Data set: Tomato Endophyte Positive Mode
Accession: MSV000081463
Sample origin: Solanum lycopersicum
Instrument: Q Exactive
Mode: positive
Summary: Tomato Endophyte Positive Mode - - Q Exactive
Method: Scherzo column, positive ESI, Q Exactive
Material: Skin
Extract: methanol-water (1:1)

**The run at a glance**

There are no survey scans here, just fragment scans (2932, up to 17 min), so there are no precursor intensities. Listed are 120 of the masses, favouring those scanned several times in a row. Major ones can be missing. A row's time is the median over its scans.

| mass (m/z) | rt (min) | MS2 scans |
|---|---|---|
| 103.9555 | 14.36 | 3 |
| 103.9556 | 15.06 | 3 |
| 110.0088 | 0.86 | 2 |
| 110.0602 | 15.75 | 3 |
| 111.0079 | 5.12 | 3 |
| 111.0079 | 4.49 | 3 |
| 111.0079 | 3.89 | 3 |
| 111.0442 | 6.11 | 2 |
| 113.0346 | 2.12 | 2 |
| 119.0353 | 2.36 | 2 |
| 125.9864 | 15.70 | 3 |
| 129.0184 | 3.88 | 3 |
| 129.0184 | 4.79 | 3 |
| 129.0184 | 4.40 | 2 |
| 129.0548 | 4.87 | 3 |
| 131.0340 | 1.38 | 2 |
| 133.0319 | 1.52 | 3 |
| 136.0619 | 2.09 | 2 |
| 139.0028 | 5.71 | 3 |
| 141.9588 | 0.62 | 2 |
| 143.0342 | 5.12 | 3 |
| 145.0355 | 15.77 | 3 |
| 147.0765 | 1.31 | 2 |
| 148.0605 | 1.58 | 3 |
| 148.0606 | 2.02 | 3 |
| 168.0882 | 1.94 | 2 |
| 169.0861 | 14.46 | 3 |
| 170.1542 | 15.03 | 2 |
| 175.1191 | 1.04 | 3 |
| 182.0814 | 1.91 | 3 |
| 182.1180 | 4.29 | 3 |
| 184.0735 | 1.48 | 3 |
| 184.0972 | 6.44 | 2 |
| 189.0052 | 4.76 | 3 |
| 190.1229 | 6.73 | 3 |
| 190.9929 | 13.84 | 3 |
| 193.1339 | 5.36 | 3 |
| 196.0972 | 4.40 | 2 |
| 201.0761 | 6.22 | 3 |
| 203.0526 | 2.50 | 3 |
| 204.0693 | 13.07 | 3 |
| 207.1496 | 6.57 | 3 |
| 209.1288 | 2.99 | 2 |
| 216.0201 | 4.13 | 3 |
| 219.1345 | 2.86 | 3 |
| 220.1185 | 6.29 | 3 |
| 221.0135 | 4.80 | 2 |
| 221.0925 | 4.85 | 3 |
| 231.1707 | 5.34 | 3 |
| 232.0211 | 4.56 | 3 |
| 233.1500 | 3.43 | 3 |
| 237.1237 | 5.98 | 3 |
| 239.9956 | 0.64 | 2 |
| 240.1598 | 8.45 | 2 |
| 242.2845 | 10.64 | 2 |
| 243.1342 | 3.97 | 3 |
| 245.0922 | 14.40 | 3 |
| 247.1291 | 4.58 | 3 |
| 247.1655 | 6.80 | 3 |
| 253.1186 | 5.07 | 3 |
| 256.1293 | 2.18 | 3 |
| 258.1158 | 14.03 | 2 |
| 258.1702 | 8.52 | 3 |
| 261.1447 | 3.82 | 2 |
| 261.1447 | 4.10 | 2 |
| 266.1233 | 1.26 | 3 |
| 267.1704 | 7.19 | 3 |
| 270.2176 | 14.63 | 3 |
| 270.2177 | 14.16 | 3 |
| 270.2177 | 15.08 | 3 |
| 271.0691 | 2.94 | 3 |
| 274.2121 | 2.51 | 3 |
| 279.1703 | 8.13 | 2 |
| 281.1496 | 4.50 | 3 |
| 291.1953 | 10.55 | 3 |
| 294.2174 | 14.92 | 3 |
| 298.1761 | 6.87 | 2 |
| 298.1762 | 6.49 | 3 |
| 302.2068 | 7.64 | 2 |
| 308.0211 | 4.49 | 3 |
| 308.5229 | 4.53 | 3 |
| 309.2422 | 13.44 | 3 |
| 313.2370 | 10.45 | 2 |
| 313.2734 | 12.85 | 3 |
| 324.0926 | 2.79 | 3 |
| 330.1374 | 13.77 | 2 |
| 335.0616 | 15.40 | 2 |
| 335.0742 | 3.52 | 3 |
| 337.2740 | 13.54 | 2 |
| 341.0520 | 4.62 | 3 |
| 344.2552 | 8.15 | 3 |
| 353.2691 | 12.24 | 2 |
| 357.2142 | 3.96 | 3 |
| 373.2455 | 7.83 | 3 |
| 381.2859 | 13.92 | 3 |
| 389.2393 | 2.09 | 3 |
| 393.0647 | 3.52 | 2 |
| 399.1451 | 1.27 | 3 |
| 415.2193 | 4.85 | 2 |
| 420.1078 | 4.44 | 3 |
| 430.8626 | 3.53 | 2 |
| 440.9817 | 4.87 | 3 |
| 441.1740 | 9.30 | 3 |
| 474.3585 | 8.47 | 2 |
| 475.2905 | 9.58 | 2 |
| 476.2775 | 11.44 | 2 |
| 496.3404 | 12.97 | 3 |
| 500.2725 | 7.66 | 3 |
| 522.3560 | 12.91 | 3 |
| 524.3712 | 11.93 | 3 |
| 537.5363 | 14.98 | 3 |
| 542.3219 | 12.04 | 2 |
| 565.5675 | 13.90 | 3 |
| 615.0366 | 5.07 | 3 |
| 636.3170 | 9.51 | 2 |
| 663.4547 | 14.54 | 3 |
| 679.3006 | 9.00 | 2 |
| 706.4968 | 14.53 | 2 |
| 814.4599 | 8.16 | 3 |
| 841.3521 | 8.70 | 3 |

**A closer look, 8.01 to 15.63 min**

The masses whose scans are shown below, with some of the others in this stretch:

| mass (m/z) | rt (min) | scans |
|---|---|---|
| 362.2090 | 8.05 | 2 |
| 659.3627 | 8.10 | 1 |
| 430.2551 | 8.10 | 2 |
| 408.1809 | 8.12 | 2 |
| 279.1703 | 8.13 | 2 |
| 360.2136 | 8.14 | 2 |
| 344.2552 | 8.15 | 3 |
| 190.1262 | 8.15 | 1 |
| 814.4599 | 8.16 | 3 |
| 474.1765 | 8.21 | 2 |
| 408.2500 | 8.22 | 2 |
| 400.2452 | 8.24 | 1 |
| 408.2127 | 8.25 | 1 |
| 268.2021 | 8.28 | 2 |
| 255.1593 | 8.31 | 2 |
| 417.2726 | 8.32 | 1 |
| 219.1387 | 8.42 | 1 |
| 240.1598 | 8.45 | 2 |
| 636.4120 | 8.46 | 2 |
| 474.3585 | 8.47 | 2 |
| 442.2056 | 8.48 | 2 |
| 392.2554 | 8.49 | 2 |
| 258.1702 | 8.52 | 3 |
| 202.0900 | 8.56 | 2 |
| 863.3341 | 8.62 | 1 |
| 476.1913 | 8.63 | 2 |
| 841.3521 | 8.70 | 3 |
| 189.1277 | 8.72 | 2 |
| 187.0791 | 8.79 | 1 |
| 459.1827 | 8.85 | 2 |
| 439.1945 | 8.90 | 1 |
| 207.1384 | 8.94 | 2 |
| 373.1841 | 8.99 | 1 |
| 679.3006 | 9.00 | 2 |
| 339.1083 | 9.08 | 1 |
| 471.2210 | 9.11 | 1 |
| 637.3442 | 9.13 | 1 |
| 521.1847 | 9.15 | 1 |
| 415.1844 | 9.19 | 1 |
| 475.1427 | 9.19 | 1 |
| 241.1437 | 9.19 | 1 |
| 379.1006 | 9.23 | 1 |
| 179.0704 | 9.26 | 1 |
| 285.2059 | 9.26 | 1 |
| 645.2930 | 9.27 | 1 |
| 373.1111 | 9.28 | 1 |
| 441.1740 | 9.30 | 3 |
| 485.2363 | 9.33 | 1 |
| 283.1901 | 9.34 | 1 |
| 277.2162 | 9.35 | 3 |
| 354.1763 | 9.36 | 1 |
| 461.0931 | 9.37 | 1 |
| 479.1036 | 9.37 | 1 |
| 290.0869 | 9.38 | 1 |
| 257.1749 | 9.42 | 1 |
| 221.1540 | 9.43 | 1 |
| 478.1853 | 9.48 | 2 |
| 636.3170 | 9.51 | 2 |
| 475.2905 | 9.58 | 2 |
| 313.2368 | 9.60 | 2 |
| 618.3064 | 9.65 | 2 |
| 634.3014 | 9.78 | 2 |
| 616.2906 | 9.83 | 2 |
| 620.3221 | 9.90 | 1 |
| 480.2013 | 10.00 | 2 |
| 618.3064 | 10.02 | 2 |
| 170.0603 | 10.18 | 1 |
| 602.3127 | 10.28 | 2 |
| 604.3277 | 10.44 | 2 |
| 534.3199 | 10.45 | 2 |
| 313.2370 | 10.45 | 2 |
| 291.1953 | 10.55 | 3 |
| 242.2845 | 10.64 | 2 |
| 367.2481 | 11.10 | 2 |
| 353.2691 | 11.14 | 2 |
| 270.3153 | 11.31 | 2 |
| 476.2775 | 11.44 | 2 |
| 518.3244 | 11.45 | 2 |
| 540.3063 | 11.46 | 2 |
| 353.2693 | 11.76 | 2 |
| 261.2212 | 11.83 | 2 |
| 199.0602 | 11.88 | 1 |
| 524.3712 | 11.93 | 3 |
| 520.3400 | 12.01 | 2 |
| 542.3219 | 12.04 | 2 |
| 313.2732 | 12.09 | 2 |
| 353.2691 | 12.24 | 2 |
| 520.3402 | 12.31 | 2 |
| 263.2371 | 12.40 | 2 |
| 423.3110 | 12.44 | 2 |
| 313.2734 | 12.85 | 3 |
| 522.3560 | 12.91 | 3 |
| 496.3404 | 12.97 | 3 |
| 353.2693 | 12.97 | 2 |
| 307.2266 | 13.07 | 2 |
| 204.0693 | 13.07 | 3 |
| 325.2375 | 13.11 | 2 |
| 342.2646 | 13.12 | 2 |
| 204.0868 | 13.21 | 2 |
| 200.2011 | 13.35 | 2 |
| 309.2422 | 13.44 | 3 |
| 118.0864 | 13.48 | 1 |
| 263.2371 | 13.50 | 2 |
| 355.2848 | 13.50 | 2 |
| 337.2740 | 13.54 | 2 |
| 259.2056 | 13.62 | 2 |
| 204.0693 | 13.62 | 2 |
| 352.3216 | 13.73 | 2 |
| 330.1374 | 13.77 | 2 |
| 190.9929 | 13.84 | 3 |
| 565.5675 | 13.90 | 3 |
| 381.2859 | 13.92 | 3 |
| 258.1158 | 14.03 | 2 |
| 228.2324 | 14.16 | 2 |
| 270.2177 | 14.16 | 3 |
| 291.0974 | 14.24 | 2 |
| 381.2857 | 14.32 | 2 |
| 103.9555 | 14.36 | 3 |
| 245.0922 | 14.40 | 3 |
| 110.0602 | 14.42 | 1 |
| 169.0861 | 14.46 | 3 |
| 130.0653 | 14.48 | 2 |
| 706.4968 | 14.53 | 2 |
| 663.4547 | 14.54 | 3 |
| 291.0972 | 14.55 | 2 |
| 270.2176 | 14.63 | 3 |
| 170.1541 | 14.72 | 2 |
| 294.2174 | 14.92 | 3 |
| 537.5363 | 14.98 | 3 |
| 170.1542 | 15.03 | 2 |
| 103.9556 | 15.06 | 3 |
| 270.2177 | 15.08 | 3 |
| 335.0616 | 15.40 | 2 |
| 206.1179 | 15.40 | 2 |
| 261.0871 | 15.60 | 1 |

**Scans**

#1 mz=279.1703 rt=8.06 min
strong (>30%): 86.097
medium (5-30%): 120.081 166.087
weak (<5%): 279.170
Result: [M+H]+ of C15H22N2O3; a weak lead is H-Leu-Phe-OH, CC(C)CC(N)C(=O)NC(Cc1ccccc1)C(=O)O or something close to it. Estimated probability 0.53. Likely class: Carboxylic acids and derivatives.
Fragment ions:
  279.170: C15H23N2O3+ precursor
  166.087: C9H12NO2+
  120.081: C8H10N+
  86.097: C5H12N+

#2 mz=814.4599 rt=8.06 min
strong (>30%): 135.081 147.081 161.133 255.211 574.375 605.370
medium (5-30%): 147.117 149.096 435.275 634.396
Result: Ion formula probably C41H68NO15+. A better scan would help confirm this. Estimated probability 0.83.
Fragment ions:
  634.396: C35H56NO9+
  605.370: C34H53O9+
  574.375: C33H52NO7+
  435.275: C25H39O6+
  255.211: C19H27+
  161.133: C12H17+
  149.096: C10H13O+
  147.117: C11H15+
  147.081: C10H11O+
  135.081: C9H11O+

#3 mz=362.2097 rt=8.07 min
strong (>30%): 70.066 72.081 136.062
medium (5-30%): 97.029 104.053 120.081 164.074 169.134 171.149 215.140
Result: Ion formula probably C19H28N3O4+. A better scan would help confirm this.

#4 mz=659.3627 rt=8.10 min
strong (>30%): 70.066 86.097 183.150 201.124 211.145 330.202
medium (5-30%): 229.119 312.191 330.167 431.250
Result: Ion formula probably C29H51N6O11+. This spectrum alone may not be enough to confirm it. Estimated probability 0.70.
Fragment ions:
  330.202: C15H28N3O5+
  330.167: C14H24N3O6+
  229.119: C10H17N2O4+
  211.145: C11H19N2O2+
  201.124: C9H17N2O3+
  183.150: C10H19N2O+
  86.097: C5H12N+
  70.066: C4H8N+

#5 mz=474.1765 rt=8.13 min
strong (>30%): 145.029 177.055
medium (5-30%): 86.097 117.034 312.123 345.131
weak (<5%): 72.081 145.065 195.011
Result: Likely formula C24H27NO9 ([M+H]+, ion C24H28NO9+). Estimated probability 0.79.
Fragment ions:
  312.123: C18H18NO4+
  177.055: C10H9O3+
  145.029: C9H5O2+
  117.034: C8H5O+
  86.097: C5H12N+
  72.081: C4H10N+

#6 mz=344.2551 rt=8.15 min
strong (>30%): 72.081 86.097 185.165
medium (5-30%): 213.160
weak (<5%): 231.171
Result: Likely formula C17H33N3O4 ([M+H]+, ion C17H34N3O4+). Estimated probability 0.99. Likely class: Polypeptides.
Structure candidates for C17H33N3O4 [M+H]+, most likely first:
  Val-Ile-Ile, CCC(C)C(NC(=O)C(NC(=O)C(N)C(C)C)C(C)CC)C(=O)O, p=0.06
  Val-Ile-Leu, CCC(C)C(NC(=O)C(N)C(C)C)C(=O)NC(CC(C)C)C(=O)O, p=0.04
  Val-Leu-Ile, CCC(C)C(NC(=O)C(CC(C)C)NC(=O)C(N)C(C)C)C(=O)O, p=0.03
  something else, p=0.87
Fragment ions:
  213.160: C11H21N2O2+
  185.165: C10H21N2O+
  86.097: C5H12N+
  72.081: C4H10N+

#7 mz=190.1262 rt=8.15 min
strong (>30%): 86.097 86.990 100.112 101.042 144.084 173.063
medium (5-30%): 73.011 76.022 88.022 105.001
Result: Likely formula C9H19NOS ([M+H]+, ion C9H20NOS+). Estimated probability 0.73.
Fragment ions:
  144.084: C7H14NS+ loss of C2H6O
  101.042: C5H9S+ loss of C4H11NO
  100.112: C6H14N+ loss of C3H6OS
  88.022: C3H6NS+
  86.990: C3H3OS+
  86.097: C5H12N+
  76.022: C2H6NS+
  73.011: C3H5S+

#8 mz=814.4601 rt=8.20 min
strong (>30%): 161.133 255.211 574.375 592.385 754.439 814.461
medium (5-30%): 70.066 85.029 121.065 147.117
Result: Likely formula C41H67NO15 ([M+H]+, ion C41H68NO15+). Estimated probability 0.75. Likely class: Steroids and steroid derivatives.
Fragment ions:
  814.461: C41H68NO15+ precursor
  754.439: C39H64NO13+ loss of C2H4O2
  592.385: C33H54NO8+
  574.375: C33H52NO7+
  255.211: C19H27+
  161.133: C12H17+
  147.117: C11H15+
  121.065: C8H9O+
  85.029: C4H5O2+
  70.066: C4H8N+

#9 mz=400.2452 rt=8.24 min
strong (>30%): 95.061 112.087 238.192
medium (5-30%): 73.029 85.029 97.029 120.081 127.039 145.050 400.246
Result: Likely formula C19H33N3O6 ([M+H]+, ion C19H34N3O6+). Estimated probability 0.88.
Structure candidates for C19H33N3O6 [M+H]+, most likely first:
  CCCCCCCC(=O)NCCc1cncn1C1OC(CO)C(O)C(O)C1O (in silico), p=0.18
  something else, p=0.82
Fragment ions:
  400.246: C19H34N3O6+ precursor
  238.192: C13H24N3O+
  145.050: C6H9O4+
  127.039: C6H7O3+
  120.081: C8H10N+
  112.087: C5H10N3+
  97.029: C5H5O2+
  95.061: C5H7N2+
  85.029: C4H5O2+
  73.029: C3H5O2+

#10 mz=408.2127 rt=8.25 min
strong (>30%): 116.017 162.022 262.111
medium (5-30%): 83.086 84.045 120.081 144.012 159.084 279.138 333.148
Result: Likely formula C20H29N3O6 ([M+H]+, ion C20H30N3O6+). A better scan would help confirm this. Estimated probability 0.76.
Structure candidates for C20H29N3O6 [M+H]+, most likely first:
  Glu-Leu-Phe, CC(C)CC(NC(=O)C(N)CCC(=O)O)C(=O)NC(Cc1ccccc1)C(=O)O, p=0.26
  Glu-Ile-Phe, CCC(C)C(NC(=O)C(N)CCC(=O)O)C(=O)NC(Cc1ccccc1)C(=O)O, p=0.20
  something else, p=0.54
Fragment ions:
  279.138: C19H19O2+
  262.111: C17H14N2O+•
  120.081: C8H10N+
  84.045: C4H6NO+
  83.086: C6H11+

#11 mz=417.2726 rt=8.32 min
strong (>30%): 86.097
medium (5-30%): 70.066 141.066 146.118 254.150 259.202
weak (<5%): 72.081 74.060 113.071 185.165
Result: Ion formula probably C19H37N4O6+. This spectrum alone may not be enough to confirm it. Estimated probability 0.56.
Fragment ions:
  259.202: C13H27N2O3+
  254.150: C12H20N3O3+
  185.165: C10H21N2O+
  146.118: C7H16NO2+
  141.066: C6H9N2O2+
  86.097: C5H12N+
  72.081: C4H10N+
  70.066: C4H8N+

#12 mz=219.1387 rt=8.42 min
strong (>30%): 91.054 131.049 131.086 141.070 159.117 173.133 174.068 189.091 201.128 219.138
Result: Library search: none. No confident formula. Mass differences fit H2O to 201.128, CH2O2 to 173.133, C2H4O2 to 159.117. By mass alone: 173.133 C13H17+, 159.117 C12H15+, 131.086 C10H11+, 91.054 C7H7+. Possible markers: 91.054 (benzyl or tropylium).

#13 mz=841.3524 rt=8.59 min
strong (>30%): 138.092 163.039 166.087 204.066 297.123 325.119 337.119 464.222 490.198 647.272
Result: [M+H]+ of C41H52N4O15; a weak lead is COC(=O)C1C(=O)c2c([nH]c(Cc3[nH]c(C=O)c(C)c3CCOC3OC(CO)C(O)C(O)C3O)c2C)C1c1[nH]c(CC2NC(=O)C(C(O)CO)=C2C)c(C)c1CCC(=O)O or something close to it. Estimated probability 0.55. Likely class: Tetrapyrroles and derivatives.
Fragment ions:
  490.198: C27H28N3O6+
  464.222: C31H30NO3+
  337.119: C19H17N2O4+
  325.119: C18H17N2O4+
  297.123: C17H17N2O3+
  204.066: C11H10NO3+
  166.087: C9H12NO2+
  163.039: C9H7O3+
  138.092: C8H12NO+

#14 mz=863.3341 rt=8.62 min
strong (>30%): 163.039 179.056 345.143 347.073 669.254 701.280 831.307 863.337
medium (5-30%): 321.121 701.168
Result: Comes out with scan 13, and together they fit one molecule, C41H52N4O15, as [M+H]+ there and [M+Na]+ here. That would make the ion C41H52N4NaO15+.
Structure candidates for C41H52N4O15 [M+Na]+, most likely first:
  COC(=O)C1C(=O)c2c([nH]c(Cc3[nH]c(C=O)c(C)c3CCOC3OC(CO)C(O)C(O)C3O)c2C)C1c1[nH]c(CC2NC(=O)C(C(O)CO)=C2C)c(C)c1CCC(=O)O, p=0.20
  COC(=O)C1C(=O)c2c([nH]c(Cc3[nH]c(C=O)c(C)c3CCO)c2C)C1c1[nH]c(CC2NC(=O)C(C(O)CO)=C2C)c(C)c1CCC(=O)OC1OC(CO)C(O)C(O)C1O (in silico), p=0.06
  something else, p=0.74
Fragment ions:
  863.337: C41H52N4NaO15+ precursor
  831.307: C40H48N4NaO14+ loss of CH4O
  347.073: C12H15N2O10+
  345.143: C16H22N2NaO5+
  163.039: C9H7O3+

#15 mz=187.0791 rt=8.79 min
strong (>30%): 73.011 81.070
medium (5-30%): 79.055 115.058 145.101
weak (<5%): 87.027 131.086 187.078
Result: Ion formula probably C9H15O2S+. Estimated probability 0.69.
Fragment ions:
  187.078: C9H15O2S+ precursor
  115.058: C6H11S+ loss of C3H4O2
  87.027: C4H7S+
  81.070: C6H9+
  79.055: C6H7+
  73.011: C3H5S+

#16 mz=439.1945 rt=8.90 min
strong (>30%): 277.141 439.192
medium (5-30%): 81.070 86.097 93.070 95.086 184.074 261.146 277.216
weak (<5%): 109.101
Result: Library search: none. No confident formula. Mass differences fit C6H10O5 to 277.141. By mass alone: 109.101 C8H13+, 95.086 C7H11+, 93.070 C7H9+, 86.097 C5H12N+, 81.070 C6H9+.

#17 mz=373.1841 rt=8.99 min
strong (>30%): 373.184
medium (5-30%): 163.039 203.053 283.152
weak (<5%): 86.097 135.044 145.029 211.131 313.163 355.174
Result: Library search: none. No confident formula. Mass differences fit H2O to 355.174, C6H10O5 to 211.131. By mass alone: 86.097 C5H12N+.

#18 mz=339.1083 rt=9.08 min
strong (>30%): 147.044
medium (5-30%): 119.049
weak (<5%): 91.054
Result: [M+H]+ of C16H18O8; best candidate, uncertain: O=C(C=Cc1ccc(O)cc1)OC1CC(O)(C(=O)O)CC(O)C1O. Estimated probability 0.50.
Structure candidates for C16H18O8 [M+H]+, most likely first:
  O=C(C=Cc1ccc(O)cc1)OC1CC(O)(C(=O)O)CC(O)C1O, p=0.50
  4-P-Coumaroylquinic acid, O=C(C=Cc1ccc(O)cc1)OC1C(O)CC(O)(C(=O)O)CC1O, p=0.12
  something else, p=0.38
Fragment ions:
  147.044: C9H7O2+
  119.049: C8H7O+
  91.054: C7H7+

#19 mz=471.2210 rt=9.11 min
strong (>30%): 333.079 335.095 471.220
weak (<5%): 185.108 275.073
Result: Likely formula C21H36O10 ([M+Na]+, ion C21H36NaO10+). Estimated probability 0.99.
Structure candidates for C21H36O10 [M+Na]+, most likely first:
  CC(C)=CCCC(C)=CCOC1OC(COC2OC(CO)C(O)C2O)C(O)C(O)C1O, p=0.09
  Linalyl beta-vicianoside, C=CC(C)(CCC=C(C)C)OC1OC(COC2OCC(O)C(O)C2O)C(O)C(O)C1O, p=0.06
  C=CC(C)(CCC=C(C)C)OC1OC(COC2OC(CO)C(O)C2O)C(O)C(O)C1O, p=0.05
  C=CC(C)(CCC=C(C)C)OC1OC(COC2OCC(O)(CO)C2O)C(O)C(O)C1O, p=0.04
  something else, p=0.76
Fragment ions:
  471.220: C21H36NaO10+ precursor
  335.095: C11H20NaO10+
  333.079: C11H18NaO10+

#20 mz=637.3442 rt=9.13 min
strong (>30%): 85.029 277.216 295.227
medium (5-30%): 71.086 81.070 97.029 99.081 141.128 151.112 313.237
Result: Composition C30H53O14+; not identified further. Estimated probability 0.95.
Fragment ions:
  313.237: C18H33O4+
  295.227: C18H31O3+
  277.216: C18H29O2+
  151.112: C10H15O+
  141.128: C9H17O+
  99.081: C6H11O+
  97.029: C5H5O2+
  85.029: C4H5O2+
  81.070: C6H9+
  71.086: C5H11+

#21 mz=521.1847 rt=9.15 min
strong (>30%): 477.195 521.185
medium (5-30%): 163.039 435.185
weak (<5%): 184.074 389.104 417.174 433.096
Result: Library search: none. No confident formula. Mass differences fit CO2 to 477.195, C3H2O3 to 435.185.

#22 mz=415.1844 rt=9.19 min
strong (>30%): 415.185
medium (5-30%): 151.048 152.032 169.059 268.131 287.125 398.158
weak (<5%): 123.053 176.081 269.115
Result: Likely formula C20H28N2O6 ([M+Na]+, ion C20H28N2NaO6+). Estimated probability 0.99.
Structure candidates for C20H28N2O6 [M+Na]+, most likely first:
  CC(C=CC1(O)C(C)=CC(=O)CC1(C)C)=CC(=O)NC(CCC(N)=O)C(=O)O, p=0.45
  something else, p=0.55
Fragment ions:
  415.185: C20H28N2NaO6+ precursor
  398.158: C20H25NNaO6+ loss of NH3
  268.131: C15H19NNaO2+
  169.059: C5H10N2NaO3+
  152.032: C5H7NNaO3+
  151.048: C5H8N2NaO2+
  123.053: C4H8N2NaO+

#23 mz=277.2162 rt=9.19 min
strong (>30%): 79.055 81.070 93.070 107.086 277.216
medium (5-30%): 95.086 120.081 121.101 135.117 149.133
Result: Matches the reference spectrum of FA 18:4: C18H28O2, ion [M+H]+. Belongs to fatty acid.
Fragment ions:
  277.216: C18H29O2+ precursor
  149.133: C11H17+
  135.117: C10H15+
  121.101: C9H13+
  107.086: C8H11+
  95.086: C7H11+
  93.070: C7H9+
  81.070: C6H9+
  79.055: C6H7+

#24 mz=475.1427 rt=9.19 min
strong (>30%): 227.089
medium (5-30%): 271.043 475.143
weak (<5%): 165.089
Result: Likely formula C18H28O13 ([M+Na]+, ion C18H28NaO13+). Estimated probability 0.98.
Fragment ions:
  475.143: C18H28NaO13+ precursor
  271.043: C9H12NaO8+
  227.089: C9H16NaO5+

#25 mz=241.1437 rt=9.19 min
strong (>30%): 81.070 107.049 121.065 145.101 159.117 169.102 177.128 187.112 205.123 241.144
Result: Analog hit: Isolactarorufin | CC1(C)CC2C(C1)C(C)(O)C13CC1(COC3=O)C2O | [M+H]+ | delta -26.0157 | -C2H2. So [M+H]+ of C13H20O4. Treat the relationship as a lead only.
Fragment ions:
  241.144: C13H21O4+ precursor
  205.123: C13H17O2+ loss of 2 H2O
  187.112: C13H15O+ loss of 3 H2O
  177.128: C12H17O+ loss of CH2O2 + H2O
  169.102: C13H13+
  159.117: C12H15+
  145.101: C11H13+
  121.065: C8H9O+
  107.049: C7H7O+
  81.070: C6H9+

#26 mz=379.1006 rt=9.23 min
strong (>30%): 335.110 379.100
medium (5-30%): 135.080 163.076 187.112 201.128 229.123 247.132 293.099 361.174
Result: Likely formula C16H20O9 ([M+Na]+, ion C16H20NaO9+). Estimated probability 0.96.
Structure candidates for C16H20O9 [M+Na]+, most likely first:
  O=C(O)CC(=O)OCC1OC(OCc2ccccc2)C(O)C(O)C1O, p=0.19
  Cc1ccc(OC2OC(COC(=O)CC(=O)O)C(O)C(O)C2O)cc1 (in silico), p=0.05
  something else, p=0.76
Fragment ions:
  379.100: C16H20NaO9+ precursor
  335.110: C15H20NaO7+ loss of CO2
  293.099: C13H18NaO6+ loss of C3H2O3
  187.112: C13H15O+
  163.076: C10H11O2+
  135.080: C9H11O+

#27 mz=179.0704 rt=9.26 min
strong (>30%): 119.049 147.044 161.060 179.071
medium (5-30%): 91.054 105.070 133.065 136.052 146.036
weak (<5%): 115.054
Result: [M+H]+, C10H10O3, COc1cc(C=CC=O)ccc1O, Coniferyl aldehyde [level 2]. Belongs to Phenols.
Fragment ions:
  179.071: C10H11O3+ precursor
  161.060: C10H9O2+ loss of H2O
  147.044: C9H7O2+ coumaroyl acylium
  146.036: C9H6O2+•
  133.065: C9H9O+ loss of CH2O2
  119.049: C8H7O+ loss of C2H4O2
  115.054: C9H7+ loss of CH2O2 + H2O
  105.070: C8H9+ loss of C2H2O3
  91.054: C7H7+ benzyl/tropylium

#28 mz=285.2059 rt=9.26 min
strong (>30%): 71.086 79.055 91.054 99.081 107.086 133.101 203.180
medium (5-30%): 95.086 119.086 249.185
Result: Likely formula C16H28O4 ([M+H]+, ion C16H29O4+). Estimated probability 0.81.
Fragment ions:
  249.185: C16H25O2+ loss of 2 H2O
  203.180: C15H23+
  133.101: C10H13+
  119.086: C9H11+
  107.086: C8H11+
  99.081: C6H11O+
  95.086: C7H11+
  91.054: C7H7+
  79.055: C6H7+
  71.086: C5H11+

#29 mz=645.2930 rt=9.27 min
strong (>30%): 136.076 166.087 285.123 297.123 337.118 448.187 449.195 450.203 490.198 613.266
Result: Likely formula C35H40N4O8 ([M+H]+, ion C35H41N4O8+). Estimated probability 0.99. Likely class: Tetrapyrroles and derivatives.
Fragment ions:
  613.266: C34H37N4O7+ loss of CH4O
  490.198: C27H28N3O6+
  450.203: C25H28N3O5+
  448.187: C25H26N3O5+
  337.118: C19H17N2O4+
  297.123: C17H17N2O3+
  285.123: C16H17N2O3+
  166.087: C9H12NO2+
  136.076: C8H10NO+

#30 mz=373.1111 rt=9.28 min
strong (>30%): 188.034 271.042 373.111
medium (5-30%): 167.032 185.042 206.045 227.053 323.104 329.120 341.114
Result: Likely formula C14H22O10 ([M+Na]+, ion C14H22NaO10+). Estimated probability 0.98.
Structure candidates for C14H22O10 [M+Na]+, most likely first:
  CC(C)CC(=O)OC1OC(COC(=O)CC(=O)O)C(O)C(O)C1O (in silico), p=0.09
  CCC(C)C(=O)OC1OC(COC(=O)CC(=O)O)C(O)C(O)C1O (in silico), p=0.04
  something else, p=0.87
Fragment ions:
  373.111: C14H22NaO10+ precursor
  329.120: C13H22NaO8+ loss of CO2
  271.042: C9H12NaO8+
  227.053: C8H12NaO6+
  185.042: C6H10NaO5+
  167.032: C6H8NaO4+

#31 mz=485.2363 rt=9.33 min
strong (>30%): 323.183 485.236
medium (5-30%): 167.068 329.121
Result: Likely formula C22H38O10 ([M+Na]+, ion C22H38NaO10+). Estimated probability 0.94. Likely class: Fatty Acyls.
Fragment ions:
  485.236: C22H38NaO10+ precursor
  329.121: C13H22NaO8+
  323.183: C16H28NaO5+
  167.068: C7H12NaO3+

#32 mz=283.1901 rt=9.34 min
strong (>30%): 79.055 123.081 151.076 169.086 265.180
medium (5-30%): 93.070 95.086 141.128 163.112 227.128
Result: Likely formula C16H26O4 ([M+H]+, ion C16H27O4+). Estimated probability 0.78.
Fragment ions:
  265.180: C16H25O3+ loss of H2O
  227.128: C12H19O4+ loss of C4H8
  169.086: C9H13O3+
  163.112: C11H15O+
  151.076: C9H11O2+
  141.128: C9H17O+
  123.081: C8H11O+
  95.086: C7H11+
  93.070: C7H9+
  79.055: C6H7+

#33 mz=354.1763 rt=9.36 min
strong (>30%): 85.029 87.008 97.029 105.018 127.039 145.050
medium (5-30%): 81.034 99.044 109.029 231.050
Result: Likely formula C14H24O9 ([M+NH4]+, ion C14H28NO9+). Estimated probability 1.00. Likely class: Fatty Acyls.
Structure candidates for C14H24O9 [M+NH4]+, most likely first:
  CC(C)CCOC1OC(COC(=O)CC(=O)O)C(O)C(O)C1O (in silico), p=0.07
  CCCCCOC1OC(COC(=O)CC(=O)O)C(O)C(O)C1O (in silico), p=0.05
  something else, p=0.88
Fragment ions:
  145.050: C6H9O4+
  127.039: C6H7O3+
  109.029: C6H5O2+
  105.018: C3H5O4+
  99.044: C5H7O2+
  97.029: C5H5O2+
  87.008: C3H3O3+
  85.029: C4H5O2+
  81.034: C5H5O+

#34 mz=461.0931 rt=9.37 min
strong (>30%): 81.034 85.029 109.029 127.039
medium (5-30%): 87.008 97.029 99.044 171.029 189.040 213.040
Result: Ion formula probably C18H21O14+. Estimated probability 0.75.
Fragment ions:
  213.040: C9H9O6+
  189.040: C7H9O6+
  171.029: C7H7O5+
  127.039: C6H7O3+
  109.029: C6H5O2+
  99.044: C5H7O2+
  97.029: C5H5O2+
  87.008: C3H3O3+
  85.029: C4H5O2+
  81.034: C5H5O+

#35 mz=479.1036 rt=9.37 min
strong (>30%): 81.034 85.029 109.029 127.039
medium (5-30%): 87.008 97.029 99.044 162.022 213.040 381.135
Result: Likely formula C18H22O15 ([M+H]+, ion C18H23O15+). Estimated probability 0.72.
Fragment ions:
  213.040: C9H9O6+
  127.039: C6H7O3+
  109.029: C6H5O2+
  99.044: C5H7O2+
  97.029: C5H5O2+
  87.008: C3H3O3+
  85.029: C4H5O2+
  81.034: C5H5O+

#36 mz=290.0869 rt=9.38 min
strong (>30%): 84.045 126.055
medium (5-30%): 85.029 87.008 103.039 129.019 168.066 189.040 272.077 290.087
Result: Composition C11H16NO8+; not identified further. Estimated probability 0.98.
Fragment ions:
  290.087: C11H16NO8+ precursor
  272.077: C11H14NO7+ loss of H2O
  189.040: C7H9O6+
  168.066: C8H10NO3+
  129.019: C5H5O4+
  126.055: C6H8NO2+
  103.039: C4H7O3+
  87.008: C3H3O3+
  85.029: C4H5O2+
  84.045: C4H6NO+

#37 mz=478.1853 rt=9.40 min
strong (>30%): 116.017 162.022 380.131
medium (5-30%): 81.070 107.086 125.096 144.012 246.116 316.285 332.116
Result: Likely formula C19H31N3O9S ([M+H]+, ion C19H32N3O9S+). Estimated probability 0.97. Likely class: Carboxylic acids and derivatives.
Structure candidates for C19H31N3O9S [M+H]+, most likely first:
  NC(CCC(=O)NC(CSC1CC(=O)OC1CCCCCO)C(=O)NCC(=O)O)C(=O)O (in silico), p=0.12
  something else, p=0.88
Fragment ions:
  332.116: C14H22NO6S+
  246.116: C11H20NO3S+
  162.022: C5H8NO3S+
  144.012: C5H6NO2S+
  125.096: C8H13O+
  116.017: C4H6NOS+
  107.086: C8H11+
  81.070: C6H9+

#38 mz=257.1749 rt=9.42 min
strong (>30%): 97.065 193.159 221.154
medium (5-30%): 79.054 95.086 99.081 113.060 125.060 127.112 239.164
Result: Likely formula C14H24O4 ([M+H]+, ion C14H25O4+). Estimated probability 0.93.
Fragment ions:
  239.164: C14H23O3+ loss of H2O
  221.154: C14H21O2+ loss of 2 H2O
  193.159: C13H21O+ loss of CH2O2 + H2O
  127.112: C8H15O+
  125.060: C7H9O2+
  113.060: C6H9O2+
  99.081: C6H11O+
  97.065: C6H9O+
  95.086: C7H11+
  79.054: C6H7+

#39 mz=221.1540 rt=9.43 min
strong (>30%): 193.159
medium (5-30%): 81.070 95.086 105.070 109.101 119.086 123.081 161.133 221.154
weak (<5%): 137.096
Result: Appears at about the same time as scan 38, and the two masses fit one molecule, C14H24O4, as [M+H]+ there and [M+H-2H2O]+ here. That would make the ion C14H21O2+.
Fragment ions:
  221.154: C14H21O2+ precursor
  193.159: C13H21O+ loss of CO
  137.096: C9H13O+ loss of C5H8O
  123.081: C8H11O+ loss of C6H10O
  109.101: C8H13+
  105.070: C8H9+
  95.086: C7H11+
  81.070: C6H9+

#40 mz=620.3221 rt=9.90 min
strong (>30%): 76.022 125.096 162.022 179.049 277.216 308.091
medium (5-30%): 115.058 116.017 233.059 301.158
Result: Likely formula C28H49N3O10S ([M+H]+, ion C28H50N3O10S+). Estimated probability 0.79. Likely class: Carboxylic acids and derivatives.
Structure candidates for C28H49N3O10S [M+H]+, most likely first:
  CCCCCC(O)C(CC(=O)CCCCCCCCC(=O)O)SCC(NC(=O)CCC(N)C(=O)O)C(=O)NCC(=O)O (in silico), p=0.11
  CCCCCCC(=O)CC(SCC(NC(=O)CCC(N)C(=O)O)C(=O)NCC(=O)O)C(O)CCCCCCCC(=O)O (in silico), p=0.03
  something else, p=0.86
Fragment ions:
  277.216: C18H29O2+
  162.022: C5H8NO3S+
  125.096: C8H13O+
  116.017: C4H6NOS+
  115.058: C6H11S+
  76.022: C2H6NS+

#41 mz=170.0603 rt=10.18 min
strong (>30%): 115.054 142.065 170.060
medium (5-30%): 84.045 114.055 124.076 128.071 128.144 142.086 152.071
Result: Composition C11H8NO+; not identified further.

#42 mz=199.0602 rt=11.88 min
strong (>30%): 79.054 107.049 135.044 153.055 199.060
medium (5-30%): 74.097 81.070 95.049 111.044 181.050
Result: Likely formula C9H10O5 ([M+H]+, ion C9H11O5+). Estimated probability 0.74.
Structure candidates for C9H10O5 [M+H]+, most likely first:
  Salvianic acid A, O=C(O)C(O)Cc1ccc(O)c(O)c1, p=0.06
  O=C1OC2OC3OC(O)C4CC1C2C34, p=0.06
  something else, p=0.88
Fragment ions:
  199.060: C9H11O5+ precursor
  181.050: C9H9O4+ loss of H2O
  153.055: C8H9O3+ loss of CH2O2
  135.044: C8H7O2+ loss of CH2O2 + H2O
  111.044: C6H7O2+ loss of C3H4O3
  107.049: C7H7O+ loss of C2H4O4
  95.049: C6H7O+
  81.070: C6H9+
  79.054: C6H7+

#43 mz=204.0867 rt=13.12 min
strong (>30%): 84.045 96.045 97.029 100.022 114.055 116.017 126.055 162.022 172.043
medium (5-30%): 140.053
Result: Composition C8H14NO5+; not identified further. A better scan would help confirm this. Estimated probability 0.96.
Structure candidates, most likely first:
  CC1=NC2C(O1)OC(CO)C(O)C2O as [M+H]+, p=0.08
  C=C(O)NC1C(O)OC(CO)C(O)C1O as [M+H-H2O]+, p=0.04
  something else, p=0.88
Fragment ions:
  126.055: C6H8NO2+ loss of C2H6O3
  114.055: C5H8NO2+ loss of C3H6O3
  97.029: C5H5O2+
  96.045: C5H6NO+
  84.045: C4H6NO+

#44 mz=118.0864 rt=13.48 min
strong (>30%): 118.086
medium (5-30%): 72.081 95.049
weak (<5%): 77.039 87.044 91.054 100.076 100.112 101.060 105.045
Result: Composition C5H12NO2+; not identified further.

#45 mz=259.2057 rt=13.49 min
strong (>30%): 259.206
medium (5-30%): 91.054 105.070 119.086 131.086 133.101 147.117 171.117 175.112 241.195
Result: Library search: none. No confident formula. Mass differences fit H2O to 241.195. By mass alone: 171.117 C13H15+, 147.117 C11H15+, 133.101 C10H13+, 131.086 C10H11+, 119.086 C9H11+, 105.070 C8H9+, 91.054 C7H7+. Possible markers: 91.054 (benzyl or tropylium).

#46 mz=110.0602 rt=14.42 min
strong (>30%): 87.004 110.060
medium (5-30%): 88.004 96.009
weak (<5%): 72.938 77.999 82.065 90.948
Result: Ion formula probably C6H8NO+.

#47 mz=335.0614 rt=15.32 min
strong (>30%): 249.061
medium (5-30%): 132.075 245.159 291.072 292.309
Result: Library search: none. No confident formula. Mass differences fit CO2 to 291.072, C3H2O3 to 249.061.

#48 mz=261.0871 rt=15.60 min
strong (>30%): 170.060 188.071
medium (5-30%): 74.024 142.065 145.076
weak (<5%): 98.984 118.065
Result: [M+H]+ of C13H12N2O4, probably O=C(O)C1Cc2c([nH]c3ccccc23)C(C(=O)O)N1. Estimated probability 0.73.
Structure candidates for C13H12N2O4 [M+H]+, most likely first:
  O=C(O)C1Cc2c([nH]c3ccccc23)C(C(=O)O)N1, p=0.73
  something else, p=0.27
Fragment ions:
  188.071: C11H10NO2+ loss of C2H3NO2
  170.060: C11H8NO+ loss of C2H5NO3
  145.076: C9H9N2+
  142.065: C10H8N+
  74.024: C2H4NO2+

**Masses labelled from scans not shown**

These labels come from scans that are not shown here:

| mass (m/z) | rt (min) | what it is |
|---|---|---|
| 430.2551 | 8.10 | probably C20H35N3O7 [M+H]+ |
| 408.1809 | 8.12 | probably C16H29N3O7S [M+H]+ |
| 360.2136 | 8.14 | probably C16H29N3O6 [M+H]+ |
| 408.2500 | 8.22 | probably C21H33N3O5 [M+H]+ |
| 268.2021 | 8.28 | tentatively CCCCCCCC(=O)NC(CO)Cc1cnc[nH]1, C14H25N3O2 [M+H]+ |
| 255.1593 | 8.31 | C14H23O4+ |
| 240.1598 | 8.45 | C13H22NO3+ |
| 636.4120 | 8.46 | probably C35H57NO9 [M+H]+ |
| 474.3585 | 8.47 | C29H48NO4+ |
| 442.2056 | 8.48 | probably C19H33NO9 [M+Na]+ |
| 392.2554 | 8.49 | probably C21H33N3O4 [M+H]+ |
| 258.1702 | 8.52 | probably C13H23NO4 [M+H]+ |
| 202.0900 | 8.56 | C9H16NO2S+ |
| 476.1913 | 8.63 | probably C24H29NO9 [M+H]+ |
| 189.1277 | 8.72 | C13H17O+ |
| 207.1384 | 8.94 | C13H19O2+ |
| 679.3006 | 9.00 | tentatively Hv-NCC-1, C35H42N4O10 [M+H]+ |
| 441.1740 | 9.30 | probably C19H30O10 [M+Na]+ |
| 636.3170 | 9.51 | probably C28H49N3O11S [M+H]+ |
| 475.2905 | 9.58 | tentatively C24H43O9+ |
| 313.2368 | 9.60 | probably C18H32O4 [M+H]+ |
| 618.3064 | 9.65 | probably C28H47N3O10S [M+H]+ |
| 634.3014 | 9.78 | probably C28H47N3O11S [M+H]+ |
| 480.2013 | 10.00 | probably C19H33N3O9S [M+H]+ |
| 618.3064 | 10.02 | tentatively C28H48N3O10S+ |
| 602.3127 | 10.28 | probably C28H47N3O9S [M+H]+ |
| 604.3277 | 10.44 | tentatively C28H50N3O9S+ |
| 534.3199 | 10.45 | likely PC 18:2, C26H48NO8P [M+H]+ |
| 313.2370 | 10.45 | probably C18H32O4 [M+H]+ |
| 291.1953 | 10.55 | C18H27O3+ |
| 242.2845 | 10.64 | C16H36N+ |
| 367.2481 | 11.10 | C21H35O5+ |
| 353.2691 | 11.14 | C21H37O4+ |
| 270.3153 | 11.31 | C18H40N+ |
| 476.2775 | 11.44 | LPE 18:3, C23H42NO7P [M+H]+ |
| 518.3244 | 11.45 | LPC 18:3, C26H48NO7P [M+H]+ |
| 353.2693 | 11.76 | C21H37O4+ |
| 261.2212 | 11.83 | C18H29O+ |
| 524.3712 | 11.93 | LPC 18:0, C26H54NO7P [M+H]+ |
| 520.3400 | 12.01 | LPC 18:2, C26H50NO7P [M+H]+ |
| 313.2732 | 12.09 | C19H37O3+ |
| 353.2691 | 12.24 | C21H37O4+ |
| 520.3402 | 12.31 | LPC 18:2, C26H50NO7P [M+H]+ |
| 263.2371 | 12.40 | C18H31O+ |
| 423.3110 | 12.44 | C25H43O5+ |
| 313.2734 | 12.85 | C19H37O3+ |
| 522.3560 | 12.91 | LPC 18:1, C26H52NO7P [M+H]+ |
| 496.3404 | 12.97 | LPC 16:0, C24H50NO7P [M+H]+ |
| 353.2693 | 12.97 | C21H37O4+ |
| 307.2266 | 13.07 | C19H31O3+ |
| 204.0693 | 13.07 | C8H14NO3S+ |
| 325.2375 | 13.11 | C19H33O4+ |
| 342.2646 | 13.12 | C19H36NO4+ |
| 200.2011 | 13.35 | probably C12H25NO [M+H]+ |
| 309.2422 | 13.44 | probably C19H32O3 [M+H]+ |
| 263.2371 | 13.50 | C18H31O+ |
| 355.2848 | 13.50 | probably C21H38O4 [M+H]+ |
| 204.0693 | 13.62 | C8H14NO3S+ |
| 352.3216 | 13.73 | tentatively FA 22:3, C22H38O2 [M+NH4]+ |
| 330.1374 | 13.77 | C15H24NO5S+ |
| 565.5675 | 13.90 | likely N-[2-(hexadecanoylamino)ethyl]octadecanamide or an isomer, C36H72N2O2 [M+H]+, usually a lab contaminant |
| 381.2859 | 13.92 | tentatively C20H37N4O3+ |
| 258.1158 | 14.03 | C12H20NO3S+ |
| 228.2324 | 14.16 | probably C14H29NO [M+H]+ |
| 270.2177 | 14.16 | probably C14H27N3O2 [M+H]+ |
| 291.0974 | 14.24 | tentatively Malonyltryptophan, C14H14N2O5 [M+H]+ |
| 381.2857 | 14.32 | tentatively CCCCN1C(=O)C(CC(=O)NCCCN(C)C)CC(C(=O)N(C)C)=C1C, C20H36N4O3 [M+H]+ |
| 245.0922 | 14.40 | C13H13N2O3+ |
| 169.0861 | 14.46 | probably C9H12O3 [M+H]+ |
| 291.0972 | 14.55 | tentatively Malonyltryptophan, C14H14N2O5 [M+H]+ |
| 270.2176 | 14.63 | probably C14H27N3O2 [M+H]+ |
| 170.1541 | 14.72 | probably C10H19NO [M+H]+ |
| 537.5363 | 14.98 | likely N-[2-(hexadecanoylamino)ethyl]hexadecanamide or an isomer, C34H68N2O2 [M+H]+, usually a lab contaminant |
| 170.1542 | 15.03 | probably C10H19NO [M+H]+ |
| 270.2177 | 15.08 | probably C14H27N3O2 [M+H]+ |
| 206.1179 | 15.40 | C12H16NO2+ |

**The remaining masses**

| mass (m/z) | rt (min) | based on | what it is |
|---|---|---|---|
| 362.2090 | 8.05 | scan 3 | tentatively C19H28N3O4+ |
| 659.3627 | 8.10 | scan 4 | tentatively C29H51N6O11+ |
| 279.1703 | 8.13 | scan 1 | tentatively H-Leu-Phe-OH or an isomer, C15H22N2O3 [M+H]+ |
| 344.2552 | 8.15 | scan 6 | probably C17H33N3O4 [M+H]+ |
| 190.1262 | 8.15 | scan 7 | probably C9H19NOS [M+H]+ |
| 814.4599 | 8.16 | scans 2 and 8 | probably C41H67NO15 [M+H]+ |
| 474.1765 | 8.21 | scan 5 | probably C24H27NO9 [M+H]+ |
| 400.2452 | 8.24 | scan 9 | probably C19H33N3O6 [M+H]+ |
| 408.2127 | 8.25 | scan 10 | probably C20H29N3O6 [M+H]+ |
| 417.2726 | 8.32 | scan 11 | tentatively C19H37N4O6+ |
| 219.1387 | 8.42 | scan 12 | unknown |
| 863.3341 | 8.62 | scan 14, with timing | probably [M+Na]+ of the molecule that gives 841.3521 (C41H52N4O15) |
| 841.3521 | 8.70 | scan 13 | tentatively COC(=O)C1C(=O)c2c([nH]c(Cc3[nH]c(C=O)c(C)c3CCOC3OC(CO)C(O)C(O)C3O)c2C)C1c1[nH]c(CC2NC(=O)C(C(O)CO)=C2C)c(C)c1CCC(=O)O or an isomer, C41H52N4O15 [M+H]+ |
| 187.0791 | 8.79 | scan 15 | tentatively C9H15O2S+ |
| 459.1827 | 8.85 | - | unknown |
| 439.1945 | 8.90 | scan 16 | unknown |
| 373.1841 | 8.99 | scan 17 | unknown |
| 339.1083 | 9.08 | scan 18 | tentatively O=C(C=Cc1ccc(O)cc1)OC1CC(O)(C(=O)O)CC(O)C1O, C16H18O8 [M+H]+ |
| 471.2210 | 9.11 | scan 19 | probably C21H36O10 [M+Na]+ |
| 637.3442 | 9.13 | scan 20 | C30H53O14+ |
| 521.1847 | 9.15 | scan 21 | unknown |
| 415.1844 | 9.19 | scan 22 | probably C20H28N2O6 [M+Na]+ |
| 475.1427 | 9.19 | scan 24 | probably C18H28O13 [M+Na]+ |
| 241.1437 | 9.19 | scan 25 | probably C13H20O4 [M+H]+ |
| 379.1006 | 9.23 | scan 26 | probably C16H20O9 [M+Na]+ |
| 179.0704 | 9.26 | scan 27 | putatively Coniferyl aldehyde, C10H10O3 [M+H]+ |
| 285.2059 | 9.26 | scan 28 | probably C16H28O4 [M+H]+ |
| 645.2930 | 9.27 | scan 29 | probably C35H40N4O8 [M+H]+ |
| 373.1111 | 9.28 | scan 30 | probably C14H22O10 [M+Na]+ |
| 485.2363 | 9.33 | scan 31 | probably C22H38O10 [M+Na]+ |
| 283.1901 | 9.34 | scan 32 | probably C16H26O4 [M+H]+ |
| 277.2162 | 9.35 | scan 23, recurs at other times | putatively FA 18:4, C18H28O2 [M+H]+ (perhaps background, or a peak's tail) |
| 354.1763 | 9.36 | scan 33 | probably C14H24O9 [M+NH4]+ |
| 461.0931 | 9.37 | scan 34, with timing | probably [M+H-H2O]+ of the molecule that gives 479.1036 (C18H22O15) |
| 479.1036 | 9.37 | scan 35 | probably C18H22O15 [M+H]+ |
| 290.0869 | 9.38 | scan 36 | C11H16NO8+ |
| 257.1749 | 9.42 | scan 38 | probably C14H24O4 [M+H]+ |
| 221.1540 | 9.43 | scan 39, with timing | probably [M+H-2H2O]+ of the molecule that gives 257.1749 (C14H24O4) |
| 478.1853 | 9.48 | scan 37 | probably C19H31N3O9S [M+H]+ |
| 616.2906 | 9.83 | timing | probably [M+H-H2O]+ of the molecule that gives 634.3014 (C28H47N3O11S) |
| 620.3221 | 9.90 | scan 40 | probably C28H49N3O10S [M+H]+ |
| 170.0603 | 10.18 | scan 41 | probably C11H8NO+ |
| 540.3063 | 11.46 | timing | probably [M+Na]+ of the molecule that gives 518.3244 (LPC 18:3) |
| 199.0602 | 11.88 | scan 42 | probably C9H10O5 [M+H]+ |
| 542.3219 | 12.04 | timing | probably [M+Na]+ of the molecule that gives 520.3400 (LPC 18:2) |
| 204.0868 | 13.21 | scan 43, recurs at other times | probably C8H14NO5+ (perhaps background, or a peak's tail) |
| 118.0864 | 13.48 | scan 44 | probably C5H12NO2+ |
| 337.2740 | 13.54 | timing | probably [M+H-H2O]+ of the molecule that gives 355.2848 (C21H38O4) |
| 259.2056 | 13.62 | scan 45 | unknown |
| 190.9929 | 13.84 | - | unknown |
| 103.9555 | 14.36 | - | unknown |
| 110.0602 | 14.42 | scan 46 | tentatively C6H8NO+ |
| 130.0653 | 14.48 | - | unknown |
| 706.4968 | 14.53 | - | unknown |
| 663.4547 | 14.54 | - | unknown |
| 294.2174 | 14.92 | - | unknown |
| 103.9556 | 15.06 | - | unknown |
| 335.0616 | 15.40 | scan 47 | unknown |
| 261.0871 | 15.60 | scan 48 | likely O=C(O)C1Cc2c([nH]c3ccccc23)C(C(=O)O)N1, C13H12N2O4 [M+H]+ |

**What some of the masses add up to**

- At 8.70 min, 2 masses probably come from one molecule, tentatively COC(=O)C1C(=O)c2c([nH]c(Cc3[nH]c(C=O)c(C)c3CCOC3OC(CO)C(O)C(O)C3O)c2C)C1c1[nH]c(CC2NC(=O)C(C(O)CO)=C2C)c(C)c1CCC(=O)O or an isomer (C41H52N4O15): 841.3521 [M+H]+ and 863.3341 [M+Na]+.
- At 9.37 min, 2 masses probably come from one molecule, C18H22O15: 479.1036 [M+H]+ and 461.0931 [M+H-H2O]+.
- At 9.42 min, 2 masses probably come from one molecule, C14H24O4: 257.1749 [M+H]+ and 221.1540 [M+H-2H2O]+.
- At 9.78 min, 2 masses probably come from one molecule, C28H47N3O11S: 634.3014 [M+H]+ and 616.2906 [M+H-H2O]+.
- At 11.45 min, 2 masses probably come from one molecule, LPC 18:3 (C26H48NO7P): 518.3244 [M+H]+ and 540.3063 [M+Na]+.
- At 12.01 min, 2 masses probably come from one molecule, LPC 18:2 (C26H50NO7P): 520.3400 [M+H]+ and 542.3219 [M+Na]+.
- At 13.50 min, 2 masses probably come from one molecule, C21H38O4: 355.2848 [M+H]+ and 337.2740 [M+H-H2O]+.